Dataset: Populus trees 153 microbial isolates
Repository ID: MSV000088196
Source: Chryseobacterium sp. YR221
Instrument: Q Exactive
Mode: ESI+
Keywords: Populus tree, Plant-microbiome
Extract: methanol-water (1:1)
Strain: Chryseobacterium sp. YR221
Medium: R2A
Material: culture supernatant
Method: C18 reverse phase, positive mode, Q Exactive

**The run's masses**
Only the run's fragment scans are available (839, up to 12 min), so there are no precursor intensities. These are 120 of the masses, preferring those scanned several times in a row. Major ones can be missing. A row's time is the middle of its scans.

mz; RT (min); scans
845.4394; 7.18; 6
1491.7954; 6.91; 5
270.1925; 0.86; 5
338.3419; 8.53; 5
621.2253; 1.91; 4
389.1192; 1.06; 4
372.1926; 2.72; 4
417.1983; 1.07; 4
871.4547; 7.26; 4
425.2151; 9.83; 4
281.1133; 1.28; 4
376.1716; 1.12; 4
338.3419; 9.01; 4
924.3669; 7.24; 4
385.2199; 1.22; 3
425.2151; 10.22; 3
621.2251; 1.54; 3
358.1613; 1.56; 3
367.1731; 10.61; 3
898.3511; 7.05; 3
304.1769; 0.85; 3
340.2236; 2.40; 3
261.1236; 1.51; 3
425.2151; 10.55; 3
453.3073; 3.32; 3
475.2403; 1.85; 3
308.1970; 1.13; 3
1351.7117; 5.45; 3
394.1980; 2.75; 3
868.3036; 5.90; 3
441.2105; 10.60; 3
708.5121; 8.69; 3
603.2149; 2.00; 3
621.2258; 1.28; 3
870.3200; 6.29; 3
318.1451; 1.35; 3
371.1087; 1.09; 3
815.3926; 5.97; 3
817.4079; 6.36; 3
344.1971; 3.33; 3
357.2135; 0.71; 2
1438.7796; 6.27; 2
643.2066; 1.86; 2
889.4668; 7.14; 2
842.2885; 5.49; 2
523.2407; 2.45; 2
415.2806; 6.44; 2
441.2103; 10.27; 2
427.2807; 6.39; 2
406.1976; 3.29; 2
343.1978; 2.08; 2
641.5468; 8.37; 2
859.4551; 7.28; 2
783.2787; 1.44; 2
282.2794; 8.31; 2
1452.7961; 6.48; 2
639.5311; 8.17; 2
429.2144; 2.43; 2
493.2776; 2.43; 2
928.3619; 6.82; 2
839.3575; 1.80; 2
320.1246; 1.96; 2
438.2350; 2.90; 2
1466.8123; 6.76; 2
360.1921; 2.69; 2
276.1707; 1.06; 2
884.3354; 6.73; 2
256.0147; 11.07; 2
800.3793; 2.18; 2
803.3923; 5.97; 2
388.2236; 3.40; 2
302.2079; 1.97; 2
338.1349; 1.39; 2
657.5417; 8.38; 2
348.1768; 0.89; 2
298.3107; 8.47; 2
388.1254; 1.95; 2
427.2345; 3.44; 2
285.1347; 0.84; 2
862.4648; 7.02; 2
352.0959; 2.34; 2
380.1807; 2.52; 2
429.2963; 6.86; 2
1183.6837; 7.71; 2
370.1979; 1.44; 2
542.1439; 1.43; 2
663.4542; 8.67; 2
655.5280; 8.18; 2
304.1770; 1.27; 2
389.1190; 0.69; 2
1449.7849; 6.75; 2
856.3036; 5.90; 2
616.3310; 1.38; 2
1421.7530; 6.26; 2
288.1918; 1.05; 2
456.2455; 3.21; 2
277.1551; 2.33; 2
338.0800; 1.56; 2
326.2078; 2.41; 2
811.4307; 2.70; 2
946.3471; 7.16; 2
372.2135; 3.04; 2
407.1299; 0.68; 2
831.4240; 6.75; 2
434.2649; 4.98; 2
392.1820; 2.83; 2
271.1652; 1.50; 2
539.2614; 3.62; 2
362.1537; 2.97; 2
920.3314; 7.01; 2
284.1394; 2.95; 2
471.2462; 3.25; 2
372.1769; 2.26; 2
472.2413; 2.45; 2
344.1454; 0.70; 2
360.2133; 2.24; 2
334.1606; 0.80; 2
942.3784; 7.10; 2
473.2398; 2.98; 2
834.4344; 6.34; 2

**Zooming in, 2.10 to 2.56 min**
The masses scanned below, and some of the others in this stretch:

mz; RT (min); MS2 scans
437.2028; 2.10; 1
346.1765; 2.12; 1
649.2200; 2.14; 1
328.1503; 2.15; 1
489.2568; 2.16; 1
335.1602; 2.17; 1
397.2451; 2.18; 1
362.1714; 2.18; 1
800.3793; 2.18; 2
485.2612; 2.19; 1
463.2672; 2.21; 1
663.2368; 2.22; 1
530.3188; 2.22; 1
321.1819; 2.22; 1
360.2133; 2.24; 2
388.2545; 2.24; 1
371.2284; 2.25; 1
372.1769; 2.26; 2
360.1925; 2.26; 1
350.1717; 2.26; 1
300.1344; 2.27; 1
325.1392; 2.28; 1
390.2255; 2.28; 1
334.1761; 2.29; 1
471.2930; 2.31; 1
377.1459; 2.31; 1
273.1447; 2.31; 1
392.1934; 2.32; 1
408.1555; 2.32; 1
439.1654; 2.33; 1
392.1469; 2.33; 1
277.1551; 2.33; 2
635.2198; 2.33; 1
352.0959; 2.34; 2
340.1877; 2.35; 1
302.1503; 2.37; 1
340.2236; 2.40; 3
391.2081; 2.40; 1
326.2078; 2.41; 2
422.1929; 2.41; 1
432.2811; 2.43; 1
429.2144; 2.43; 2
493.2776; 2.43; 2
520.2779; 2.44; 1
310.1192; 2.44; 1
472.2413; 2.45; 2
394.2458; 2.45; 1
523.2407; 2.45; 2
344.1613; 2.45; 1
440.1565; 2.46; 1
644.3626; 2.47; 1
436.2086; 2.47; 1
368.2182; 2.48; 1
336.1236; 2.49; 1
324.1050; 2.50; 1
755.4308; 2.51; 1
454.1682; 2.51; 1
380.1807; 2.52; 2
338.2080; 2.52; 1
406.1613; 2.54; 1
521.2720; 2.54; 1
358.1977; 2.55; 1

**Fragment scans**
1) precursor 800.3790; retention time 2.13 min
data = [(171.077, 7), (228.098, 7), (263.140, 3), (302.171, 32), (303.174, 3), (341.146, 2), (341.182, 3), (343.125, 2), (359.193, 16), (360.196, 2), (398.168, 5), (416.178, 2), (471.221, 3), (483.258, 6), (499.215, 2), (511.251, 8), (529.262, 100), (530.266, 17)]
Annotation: Tentative composition C33H54N9O14+.
Peak formulas, by exact mass:
171.077 C7H11N2O3+
228.098 C9H14N3O4+
302.171 C13H24N3O5+

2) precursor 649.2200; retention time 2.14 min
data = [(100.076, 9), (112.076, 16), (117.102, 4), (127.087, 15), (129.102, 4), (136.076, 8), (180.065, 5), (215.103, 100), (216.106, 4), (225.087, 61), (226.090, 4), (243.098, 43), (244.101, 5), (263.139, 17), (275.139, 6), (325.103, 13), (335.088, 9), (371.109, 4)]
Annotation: Ranked ion formulas (unconfirmed): C25H37N4O16+ 0.27. Fragments with one fitting formula: 136.076 C8H10NO+, 127.087 C6H11N2O+, 112.076 C6H10NO+, 100.076 C5H10NO+.

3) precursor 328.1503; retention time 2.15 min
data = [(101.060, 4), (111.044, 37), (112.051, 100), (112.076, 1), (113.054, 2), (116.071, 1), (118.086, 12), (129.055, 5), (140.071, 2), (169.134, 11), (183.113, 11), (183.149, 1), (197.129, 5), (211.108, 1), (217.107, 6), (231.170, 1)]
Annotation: Likely formula C14H21N3O6 ([M+H]+, ion C14H22N3O6+). Class: Pyrimidine nucleosides.
Peak formulas, by exact mass:
111.044 C6H7O2+
112.051 C4H6N3O+
118.086 C5H12NO2+
129.055 C6H9O3+
169.134 C9H17N2O+
183.113 C9H15N2O2+
197.129 C10H17N2O2+
217.107 C10H17O5+

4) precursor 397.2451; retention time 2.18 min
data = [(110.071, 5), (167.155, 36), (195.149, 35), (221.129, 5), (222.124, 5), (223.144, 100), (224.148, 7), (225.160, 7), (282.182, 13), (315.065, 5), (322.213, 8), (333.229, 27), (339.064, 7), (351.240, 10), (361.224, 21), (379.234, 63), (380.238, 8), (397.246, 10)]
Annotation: Likely formula C19H32N4O5 ([M+H]+, ion C19H33N4O5+).
Peak formulas, by exact mass:
110.071 C5H8N3+
167.155 C10H19N2+
195.149 C11H19N2O+
221.129 C12H17N2O2+
222.124 C11H16N3O2+
223.144 C12H19N2O2+
225.160 C12H21N2O2+
282.182 C14H24N3O3+
322.213 C17H28N3O3+ loss of C2H5NO2
333.229 C18H29N4O2+ loss of CH2O2 + H2O
351.240 C18H31N4O3+ loss of CH2O2
361.224 C19H29N4O3+ loss of 2 H2O
379.234 C19H31N4O4+ loss of H2O
397.246 C19H33N4O5+ precursor

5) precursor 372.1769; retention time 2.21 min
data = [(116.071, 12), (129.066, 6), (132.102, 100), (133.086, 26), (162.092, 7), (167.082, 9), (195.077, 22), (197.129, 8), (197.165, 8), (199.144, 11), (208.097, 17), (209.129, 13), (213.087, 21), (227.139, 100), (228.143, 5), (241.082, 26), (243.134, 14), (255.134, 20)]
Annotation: Likely formula C16H25N3O7 ([M+H]+, ion C16H26N3O7+).
Peak formulas, by exact mass:
116.071 C5H10NO2+
129.066 C5H9N2O2+
132.102 C6H14NO2+
133.086 C6H13O3+
162.092 C10H12NO+
167.082 C8H11N2O2+
195.077 C9H11N2O3+
197.129 C10H17N2O2+
197.165 C11H21N2O+
199.144 C10H19N2O2+
208.097 C11H14NO3+
209.129 C11H17N2O2+
213.087 C9H13N2O4+
227.139 C11H19N2O3+
241.082 C10H13N2O5+
243.134 C11H19N2O4+
255.134 C12H19N2O4+

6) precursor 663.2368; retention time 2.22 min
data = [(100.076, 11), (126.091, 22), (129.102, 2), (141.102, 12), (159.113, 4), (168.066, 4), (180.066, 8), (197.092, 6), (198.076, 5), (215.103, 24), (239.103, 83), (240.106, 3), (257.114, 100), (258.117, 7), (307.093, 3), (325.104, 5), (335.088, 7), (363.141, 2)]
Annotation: Ranked ion formulas (unconfirmed): C35H39N2O9S+ 0.36. Fragments with one fitting formula: 141.102 C7H13N2O+, 126.091 C7H12NO+, 100.076 C5H10NO+.

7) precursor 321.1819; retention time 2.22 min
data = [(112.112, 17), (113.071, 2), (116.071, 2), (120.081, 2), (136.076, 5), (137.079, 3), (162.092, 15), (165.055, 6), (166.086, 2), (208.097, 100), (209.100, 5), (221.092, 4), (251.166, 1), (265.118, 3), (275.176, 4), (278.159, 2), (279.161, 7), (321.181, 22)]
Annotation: Tentative composition C17H25N2O4+.
Peak formulas, by exact mass:
112.112 C7H14N+
136.076 C8H10NO+
162.092 C10H12NO+
165.055 C9H9O3+
208.097 C11H14NO3+
275.176 C16H23N2O2+ loss of CH2O2
321.181 C17H25N2O4+ precursor

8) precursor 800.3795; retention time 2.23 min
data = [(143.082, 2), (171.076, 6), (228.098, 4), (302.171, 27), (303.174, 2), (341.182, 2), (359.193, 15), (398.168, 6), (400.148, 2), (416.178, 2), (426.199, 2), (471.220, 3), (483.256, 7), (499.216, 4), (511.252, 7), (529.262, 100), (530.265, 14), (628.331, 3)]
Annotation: Tentative composition C33H54N9O14+.
Peak formulas, by exact mass:
171.076 C7H11N2O3+
228.098 C9H14N3O4+
302.171 C13H24N3O5+

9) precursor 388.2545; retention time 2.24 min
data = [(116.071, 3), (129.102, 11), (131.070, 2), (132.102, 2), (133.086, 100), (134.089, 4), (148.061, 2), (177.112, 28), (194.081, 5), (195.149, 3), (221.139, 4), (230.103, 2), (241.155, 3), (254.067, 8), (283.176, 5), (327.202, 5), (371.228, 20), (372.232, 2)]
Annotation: Likely Octaethylene glycol, OCCOCCOCCOCCOCCOCCOCCOCCO (C16H34O9, [M+NH4]+). Class: Organooxygen compounds.
Peak formulas, by exact mass:
133.086 C6H13O3+ (*CCOCCOCCO)
177.112 C8H17O4+ (*CCOCCOCCOCCO)
194.081 C10H12NO3+
283.176 C12H27O7+ (*OCCOCCOCCOCCOCCOCCO)
327.202 C14H31O8+ (*OCCOCCOCCOCCOCCOCCOCCO)
371.228 C16H35O9+ loss of NH3
Possible structures for C16H34O9 [M+NH4]+ (probability):
0.89 Octaethylene glycol, OCCOCCOCCOCCOCCOCCOCCOCCO
0.11 other

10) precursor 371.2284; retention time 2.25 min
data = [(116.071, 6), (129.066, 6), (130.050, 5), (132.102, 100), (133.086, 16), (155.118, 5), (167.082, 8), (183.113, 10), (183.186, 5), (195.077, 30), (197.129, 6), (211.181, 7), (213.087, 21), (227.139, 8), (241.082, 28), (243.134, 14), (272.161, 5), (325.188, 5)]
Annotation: Comes out with scan 9, and together they fit one molecule, C16H34O9, as [M+NH4]+ there and [M+H]+ here. Without that clue: Tentative composition C17H31N4O5+.
Peak formulas, by exact mass:
116.071 C5H10NO2+
129.066 C5H9N2O2+
130.050 C5H8NO3+
132.102 C6H14NO2+
155.118 C8H15N2O+
167.082 C8H11N2O2+
183.113 C9H15N2O2+
183.186 C11H23N2+
195.077 C9H11N2O3+
197.129 C10H17N2O2+
211.181 C12H23N2O+
213.087 C9H13N2O4+
227.139 C11H19N2O3+
241.082 C10H13N2O5+
243.134 C11H19N2O4+
272.161 C12H22N3O4+ loss of C5H9NO
325.188 C15H25N4O4+ loss of C2H6O

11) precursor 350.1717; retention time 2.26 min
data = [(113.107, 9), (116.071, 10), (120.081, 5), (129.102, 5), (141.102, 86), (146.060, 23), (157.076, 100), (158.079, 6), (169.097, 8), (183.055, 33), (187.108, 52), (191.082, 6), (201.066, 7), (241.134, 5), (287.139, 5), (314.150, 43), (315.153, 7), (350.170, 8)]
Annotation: Tentative composition C17H24N3O5+.
Peak formulas, by exact mass:
113.107 C6H13N2+
116.071 C5H10NO2+
120.081 C8H10N+
129.102 C6H13N2O+
141.102 C7H13N2O+
146.060 C9H8NO+
157.076 C10H9N2+
169.097 C8H13N2O2+
183.055 C11H7N2O+
187.108 C8H15N2O3+
191.082 C10H11N2O2+
201.066 C11H9N2O2+
241.134 C15H17N2O+
287.139 C16H19N2O3+ loss of CH5NO2
314.150 C17H20N3O3+ loss of 2 H2O
350.170 C17H24N3O5+ precursor

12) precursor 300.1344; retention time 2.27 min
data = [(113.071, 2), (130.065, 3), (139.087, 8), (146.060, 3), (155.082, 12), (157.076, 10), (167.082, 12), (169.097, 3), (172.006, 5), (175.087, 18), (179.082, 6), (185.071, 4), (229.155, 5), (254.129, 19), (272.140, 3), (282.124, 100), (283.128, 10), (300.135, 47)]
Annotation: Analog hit: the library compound | CC(C)CC1NC(=O)C2CC3(O)c4ccccc4NC3N2C1=O | [M+H]+ | delta -16.0313 | -CH4. Ion C16H18N3O3+, neutral C16H17N3O3. The scaffold is a hypothesis.
Peak formulas, by exact mass:
130.065 C9H8N+
139.087 C7H11N2O+
146.060 C9H8NO+
155.082 C7H11N2O2+
157.076 C10H9N2+
167.082 C8H11N2O2+
175.087 C10H11N2O+
179.082 C9H11N2O2+
185.071 C11H9N2O+
254.129 C15H16N3O+ loss of CH2O2
272.140 C15H18N3O2+ loss of CO
282.124 C16H16N3O2+ loss of H2O
300.135 C16H18N3O3+ precursor

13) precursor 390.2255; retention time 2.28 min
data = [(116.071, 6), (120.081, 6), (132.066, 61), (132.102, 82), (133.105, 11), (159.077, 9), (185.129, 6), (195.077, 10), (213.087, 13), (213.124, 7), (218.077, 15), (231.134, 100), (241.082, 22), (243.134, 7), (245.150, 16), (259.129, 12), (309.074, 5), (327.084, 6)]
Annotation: Fragments with one fitting formula: 159.077 C6H11N2O3+, 132.102 C6H14NO2+, 132.066 C5H10NO3+, 120.081 C8H10N+, 116.071 C5H10NO2+.

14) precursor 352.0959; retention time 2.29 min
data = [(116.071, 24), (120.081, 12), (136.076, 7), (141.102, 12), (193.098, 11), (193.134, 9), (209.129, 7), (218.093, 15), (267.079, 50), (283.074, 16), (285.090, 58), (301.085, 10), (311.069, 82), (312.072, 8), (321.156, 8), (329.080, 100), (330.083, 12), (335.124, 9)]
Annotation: Fragments with one fitting formula: 141.102 C7H13N2O+, 136.076 C8H10NO+, 120.081 C8H10N+, 116.071 C5H10NO2+.

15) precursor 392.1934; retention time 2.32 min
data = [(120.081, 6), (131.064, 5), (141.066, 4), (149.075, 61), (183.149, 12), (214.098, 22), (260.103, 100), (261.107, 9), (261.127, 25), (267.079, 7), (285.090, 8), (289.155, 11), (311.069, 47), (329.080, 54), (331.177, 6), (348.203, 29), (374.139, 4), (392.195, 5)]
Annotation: Mass differences fit CO2 to 348.203. Fragments with one fitting formula: 120.081 C8H10N+.

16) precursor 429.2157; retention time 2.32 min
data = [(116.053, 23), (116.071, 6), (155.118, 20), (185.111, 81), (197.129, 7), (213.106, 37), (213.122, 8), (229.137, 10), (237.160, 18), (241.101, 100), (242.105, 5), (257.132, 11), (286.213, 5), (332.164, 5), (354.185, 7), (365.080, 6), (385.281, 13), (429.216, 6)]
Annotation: Fragments with one fitting formula: 155.118 C8H15N2O+, 116.071 C5H10NO2+.

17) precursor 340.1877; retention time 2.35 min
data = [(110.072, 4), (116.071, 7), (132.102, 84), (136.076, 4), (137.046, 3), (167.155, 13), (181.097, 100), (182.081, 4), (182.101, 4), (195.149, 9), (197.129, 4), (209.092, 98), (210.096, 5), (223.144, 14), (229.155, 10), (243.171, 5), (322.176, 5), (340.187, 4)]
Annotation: Likely formula C16H25N3O5 ([M+H]+, ion C16H26N3O5+).
Peak formulas, by exact mass:
116.071 C5H10NO2+
132.102 C6H14NO2+
136.076 C8H10NO+
167.155 C10H19N2+
181.097 C9H13N2O2+
195.149 C11H19N2O+
209.092 C10H13N2O3+
223.144 C12H19N2O2+
229.155 C11H21N2O3+
243.171 C12H23N2O3+ loss of C4H3NO2
322.176 C16H24N3O4+ loss of H2O
340.187 C16H26N3O5+ precursor
Possible structures for C16H25N3O5 [M+H]+ (probability):
0.07 CCC(C)C(NC(=O)C1CCCN1C(=O)C1CCC(=O)N1)C(=O)O (in silico)
0.04 CC(C)CC(NC(=O)C1CCCN1C(=O)C1CCC(=O)N1)C(=O)O (in silico)
0.89 other

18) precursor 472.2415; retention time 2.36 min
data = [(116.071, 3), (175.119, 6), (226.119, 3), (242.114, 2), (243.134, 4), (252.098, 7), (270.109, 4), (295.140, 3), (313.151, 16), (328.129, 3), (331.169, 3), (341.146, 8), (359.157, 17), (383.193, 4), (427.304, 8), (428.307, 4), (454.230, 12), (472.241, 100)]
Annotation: Likely formula C20H33N5O8 ([M+H]+, ion C20H34N5O8+). A better scan would help confirm this.
Peak formulas, by exact mass:
116.071 C5H10NO2+
175.119 C6H15N4O2+
226.119 C10H16N3O3+
242.114 C10H16N3O4+
243.134 C11H19N2O4+
252.098 C11H14N3O4+
270.109 C11H16N3O5+
313.151 C13H21N4O5+
328.129 C17H18N3O4+
341.146 C14H21N4O6+
359.157 C14H23N4O7+
383.193 C17H27N4O6+ loss of C3H7NO2
454.230 C20H32N5O7+ loss of H2O
472.241 C20H34N5O8+ precursor

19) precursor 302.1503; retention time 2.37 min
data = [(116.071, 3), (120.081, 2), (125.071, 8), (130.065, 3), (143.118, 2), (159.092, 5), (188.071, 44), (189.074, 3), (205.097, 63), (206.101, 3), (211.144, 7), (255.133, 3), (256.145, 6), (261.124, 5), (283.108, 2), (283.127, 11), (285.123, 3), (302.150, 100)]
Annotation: Tentatively prolyltryptophan, O=C(O)C(Cc1c[nH]c2ccccc12)NC(=O)C1CCCN1 or a related isomer (C16H19N3O3, [M+H]+). Class: Carboxylic acids and derivatives.
Peak formulas, by exact mass:
116.071 C5H10NO2+
125.071 C6H9N2O+
130.065 C9H8N+
159.092 C10H11N2+
188.071 C11H10NO2+
205.097 C11H13N2O2+ loss of C5H7NO
256.145 C15H18N3O+ loss of CH2O2
261.124 C14H17N2O3+ loss of C2H3N
285.123 C16H17N2O3+ loss of NH3
302.150 C16H20N3O3+ precursor
Possible structures for C16H19N3O3 [M+H]+ (probability):
0.35 prolyltryptophan, O=C(O)C(Cc1c[nH]c2ccccc12)NC(=O)C1CCCN1
0.65 other

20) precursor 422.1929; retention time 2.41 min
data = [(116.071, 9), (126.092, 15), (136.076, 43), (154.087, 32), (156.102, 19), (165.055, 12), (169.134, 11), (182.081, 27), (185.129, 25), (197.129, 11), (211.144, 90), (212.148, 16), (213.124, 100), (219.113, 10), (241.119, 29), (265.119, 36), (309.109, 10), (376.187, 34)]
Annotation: Likely formula C20H27N3O7 ([M+H]+, ion C20H28N3O7+).
Peak formulas, by exact mass:
116.071 C5H10NO2+
126.092 C7H12NO+
136.076 C8H10NO+
154.087 C8H12NO2+
156.102 C8H14NO2+
165.055 C9H9O3+
169.134 C9H17N2O+
182.081 C9H12NO3+
185.129 C9H17N2O2+
197.129 C10H17N2O2+
211.144 C11H19N2O2+
213.124 C10H17N2O3+
219.113 C12H15N2O2+
241.119 C11H17N2O4+
265.119 C13H17N2O4+
309.109 C14H17N2O6+
376.187 C19H26N3O5+ loss of CH2O2

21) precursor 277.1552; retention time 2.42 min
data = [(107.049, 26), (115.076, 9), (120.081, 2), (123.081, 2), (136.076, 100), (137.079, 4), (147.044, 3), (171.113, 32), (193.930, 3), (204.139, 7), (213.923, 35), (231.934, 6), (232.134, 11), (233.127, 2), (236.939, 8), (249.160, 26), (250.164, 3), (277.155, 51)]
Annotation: Tentatively Cyclo(Tyr-Leu), CC(C)CC1NC(=O)C(Cc2ccc(O)cc2)NC1=O or a related isomer (C15H20N2O3, [M+H]+). Class: Carboxylic acids and derivatives.
Peak formulas, by exact mass:
107.049 C7H7O+
115.076 C6H11O2+
136.076 C8H10NO+
171.113 C8H15N2O2+
204.139 C13H18NO+ loss of C2H3NO2
232.134 C14H18NO2+ loss of CH3NO
249.160 C14H21N2O2+ loss of CO
277.155 C15H21N2O3+ precursor

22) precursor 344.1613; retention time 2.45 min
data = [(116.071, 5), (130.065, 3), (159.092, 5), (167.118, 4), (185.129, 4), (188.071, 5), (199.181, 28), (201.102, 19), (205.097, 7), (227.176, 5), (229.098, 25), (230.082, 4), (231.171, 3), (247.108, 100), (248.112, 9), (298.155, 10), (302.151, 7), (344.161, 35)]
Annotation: Likely formula C18H21N3O4 ([M+H]+, ion C18H22N3O4+).
Peak formulas, by exact mass:
116.071 C5H10NO2+
159.092 C10H11N2+
185.129 C9H17N2O2+
188.071 C11H10NO2+
201.102 C12H13N2O+
205.097 C11H13N2O2+
229.098 C13H13N2O2+
247.108 C13H15N2O3+ loss of C5H7NO
298.155 C17H20N3O2+ loss of CH2O2
302.151 C16H20N3O3+ loss of C2H2O
344.161 C18H22N3O4+ precursor

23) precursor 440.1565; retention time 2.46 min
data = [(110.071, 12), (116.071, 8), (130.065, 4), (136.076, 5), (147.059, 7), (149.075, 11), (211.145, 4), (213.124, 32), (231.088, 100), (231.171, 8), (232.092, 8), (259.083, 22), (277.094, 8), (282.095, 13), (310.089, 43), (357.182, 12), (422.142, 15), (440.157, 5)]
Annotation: Tentative composition C20H26NO10+. A better scan would help confirm this.

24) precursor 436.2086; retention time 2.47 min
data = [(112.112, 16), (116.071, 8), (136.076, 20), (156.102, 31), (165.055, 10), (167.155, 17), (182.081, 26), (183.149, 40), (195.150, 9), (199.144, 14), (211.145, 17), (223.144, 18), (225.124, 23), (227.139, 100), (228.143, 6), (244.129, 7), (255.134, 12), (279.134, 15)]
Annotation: Likely formula C21H29N3O7 ([M+H]+, ion C21H30N3O7+).
Peak formulas, by exact mass:
112.112 C7H14N+
116.071 C5H10NO2+
136.076 C8H10NO+
156.102 C8H14NO2+
165.055 C9H9O3+
167.155 C10H19N2+
182.081 C9H12NO3+
183.149 C10H19N2O+
195.150 C11H19N2O+
199.144 C10H19N2O2+
211.145 C11H19N2O2+
223.144 C12H19N2O2+
225.124 C11H17N2O3+
227.139 C11H19N2O3+
244.129 C10H18N3O4+
255.134 C12H19N2O4+
279.134 C14H19N2O4+

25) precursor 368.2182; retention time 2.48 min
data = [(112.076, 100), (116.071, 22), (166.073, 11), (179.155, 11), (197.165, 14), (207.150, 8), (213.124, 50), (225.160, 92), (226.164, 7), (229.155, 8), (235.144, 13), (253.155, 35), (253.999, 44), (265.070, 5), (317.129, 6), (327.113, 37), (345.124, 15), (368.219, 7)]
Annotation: Likely formula C18H29N3O5 ([M+H]+, ion C18H30N3O5+).
Peak formulas, by exact mass:
112.076 C6H10NO+
116.071 C5H10NO2+
179.155 C11H19N2+
197.165 C11H21N2O+
207.150 C12H19N2O+
213.124 C10H17N2O3+
225.160 C12H21N2O2+
229.155 C11H21N2O3+
235.144 C13H19N2O2+
253.155 C13H21N2O3+
368.219 C18H30N3O5+ precursor

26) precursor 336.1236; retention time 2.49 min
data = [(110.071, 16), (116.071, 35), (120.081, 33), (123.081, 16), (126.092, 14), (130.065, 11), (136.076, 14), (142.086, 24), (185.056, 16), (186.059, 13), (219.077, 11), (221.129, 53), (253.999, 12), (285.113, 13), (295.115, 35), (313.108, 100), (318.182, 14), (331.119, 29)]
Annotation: Fragments with one fitting formula: 142.086 C7H12NO2+, 136.076 C8H10NO+, 130.065 C9H8N+, 126.092 C7H12NO+, 123.081 C8H11O+, 120.081 C8H10N+, 116.071 C5H10NO2+, 110.071 C5H8N3+.

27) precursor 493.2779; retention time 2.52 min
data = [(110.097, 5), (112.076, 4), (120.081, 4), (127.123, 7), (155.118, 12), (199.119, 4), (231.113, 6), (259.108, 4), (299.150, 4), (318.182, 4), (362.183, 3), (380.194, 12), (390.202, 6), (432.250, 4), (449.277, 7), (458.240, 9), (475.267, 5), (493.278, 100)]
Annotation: Likely formula C23H36N6O6 ([M+H]+, ion C23H37N6O6+).
Peak formulas, by exact mass:
110.097 C7H12N+
112.076 C6H10NO+
120.081 C8H10N+
127.123 C7H15N2+
155.118 C8H15N2O+
199.119 C8H15N4O2+
231.113 C13H15N2O2+
259.108 C14H15N2O3+
318.182 C17H24N3O3+
362.183 C17H24N5O4+
380.194 C17H26N5O5+
390.202 C20H28N3O5+
458.240 C23H32N5O5+ loss of H2O + NH3
475.267 C23H35N6O5+ loss of H2O
493.278 C23H37N6O6+ precursor

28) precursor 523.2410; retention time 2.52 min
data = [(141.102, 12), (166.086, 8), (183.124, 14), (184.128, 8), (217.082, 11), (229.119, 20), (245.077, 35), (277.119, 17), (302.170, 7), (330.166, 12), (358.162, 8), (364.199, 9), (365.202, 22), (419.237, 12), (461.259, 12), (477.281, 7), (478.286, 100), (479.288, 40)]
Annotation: Likely formula C24H34N4O9 ([M+H]+, ion C24H35N4O9+).

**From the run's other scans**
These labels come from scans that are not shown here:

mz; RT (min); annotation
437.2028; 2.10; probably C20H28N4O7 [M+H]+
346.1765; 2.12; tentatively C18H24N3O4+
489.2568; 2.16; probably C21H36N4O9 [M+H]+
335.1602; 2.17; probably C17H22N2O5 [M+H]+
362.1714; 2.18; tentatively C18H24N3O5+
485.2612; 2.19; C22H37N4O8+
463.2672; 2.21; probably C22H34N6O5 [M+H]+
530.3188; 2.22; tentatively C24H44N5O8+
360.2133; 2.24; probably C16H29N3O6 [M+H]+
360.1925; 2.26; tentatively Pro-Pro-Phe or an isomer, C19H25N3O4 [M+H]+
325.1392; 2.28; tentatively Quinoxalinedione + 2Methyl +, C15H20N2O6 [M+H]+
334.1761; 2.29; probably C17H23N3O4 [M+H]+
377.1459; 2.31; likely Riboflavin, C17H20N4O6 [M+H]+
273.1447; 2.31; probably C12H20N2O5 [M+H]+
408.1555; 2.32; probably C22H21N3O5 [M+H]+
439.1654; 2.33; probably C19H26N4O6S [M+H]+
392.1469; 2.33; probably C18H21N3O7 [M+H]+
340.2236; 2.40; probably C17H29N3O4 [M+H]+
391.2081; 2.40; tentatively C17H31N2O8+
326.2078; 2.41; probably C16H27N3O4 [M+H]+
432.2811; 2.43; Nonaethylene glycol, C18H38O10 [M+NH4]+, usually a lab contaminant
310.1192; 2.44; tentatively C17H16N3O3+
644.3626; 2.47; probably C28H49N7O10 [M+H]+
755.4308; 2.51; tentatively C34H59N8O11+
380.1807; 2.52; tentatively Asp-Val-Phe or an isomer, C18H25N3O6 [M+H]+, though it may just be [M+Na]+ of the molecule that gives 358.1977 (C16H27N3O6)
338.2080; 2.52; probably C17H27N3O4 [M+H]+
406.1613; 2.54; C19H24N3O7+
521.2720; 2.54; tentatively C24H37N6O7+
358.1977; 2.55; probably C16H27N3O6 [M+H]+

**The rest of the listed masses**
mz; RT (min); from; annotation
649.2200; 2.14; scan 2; unlabelled
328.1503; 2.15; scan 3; probably C14H21N3O6 [M+H]+
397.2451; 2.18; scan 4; probably C19H32N4O5 [M+H]+
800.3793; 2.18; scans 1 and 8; tentatively C33H54N9O14+
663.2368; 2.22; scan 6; unlabelled
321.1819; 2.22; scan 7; tentatively C17H25N2O4+
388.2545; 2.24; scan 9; likely Octaethylene glycol, C16H34O9 [M+NH4]+, usually a lab contaminant
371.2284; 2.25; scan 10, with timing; tentatively C17H31N4O5+, though it may just be [M+H]+ of the molecule that gives 388.2545 (likely Octaethylene glycol), usually a lab contaminant
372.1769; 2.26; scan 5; probably C16H25N3O7 [M+H]+
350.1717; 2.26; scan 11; tentatively C17H24N3O5+
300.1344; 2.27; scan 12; probably C16H17N3O3 [M+H]+
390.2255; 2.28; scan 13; unlabelled
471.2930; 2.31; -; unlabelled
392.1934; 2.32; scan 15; unlabelled
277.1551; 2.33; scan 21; tentatively Cyclo(Tyr-Leu) or an isomer, C15H20N2O3 [M+H]+
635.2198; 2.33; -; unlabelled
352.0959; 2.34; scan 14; unlabelled
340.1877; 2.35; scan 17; probably C16H25N3O5 [M+H]+
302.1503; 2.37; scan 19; tentatively prolyltryptophan or an isomer, C16H19N3O3 [M+H]+
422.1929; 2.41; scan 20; probably C20H27N3O7 [M+H]+
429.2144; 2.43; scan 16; unlabelled
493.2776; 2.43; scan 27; probably C23H36N6O6 [M+H]+
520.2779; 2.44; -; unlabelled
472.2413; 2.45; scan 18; probably C20H33N5O8 [M+H]+
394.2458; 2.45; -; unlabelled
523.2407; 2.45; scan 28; probably C24H34N4O9 [M+H]+
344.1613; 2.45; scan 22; probably C18H21N3O4 [M+H]+
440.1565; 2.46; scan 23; tentatively C20H26NO10+
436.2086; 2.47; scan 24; probably C21H29N3O7 [M+H]+
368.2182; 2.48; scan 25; probably C18H29N3O5 [M+H]+
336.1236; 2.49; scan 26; unlabelled
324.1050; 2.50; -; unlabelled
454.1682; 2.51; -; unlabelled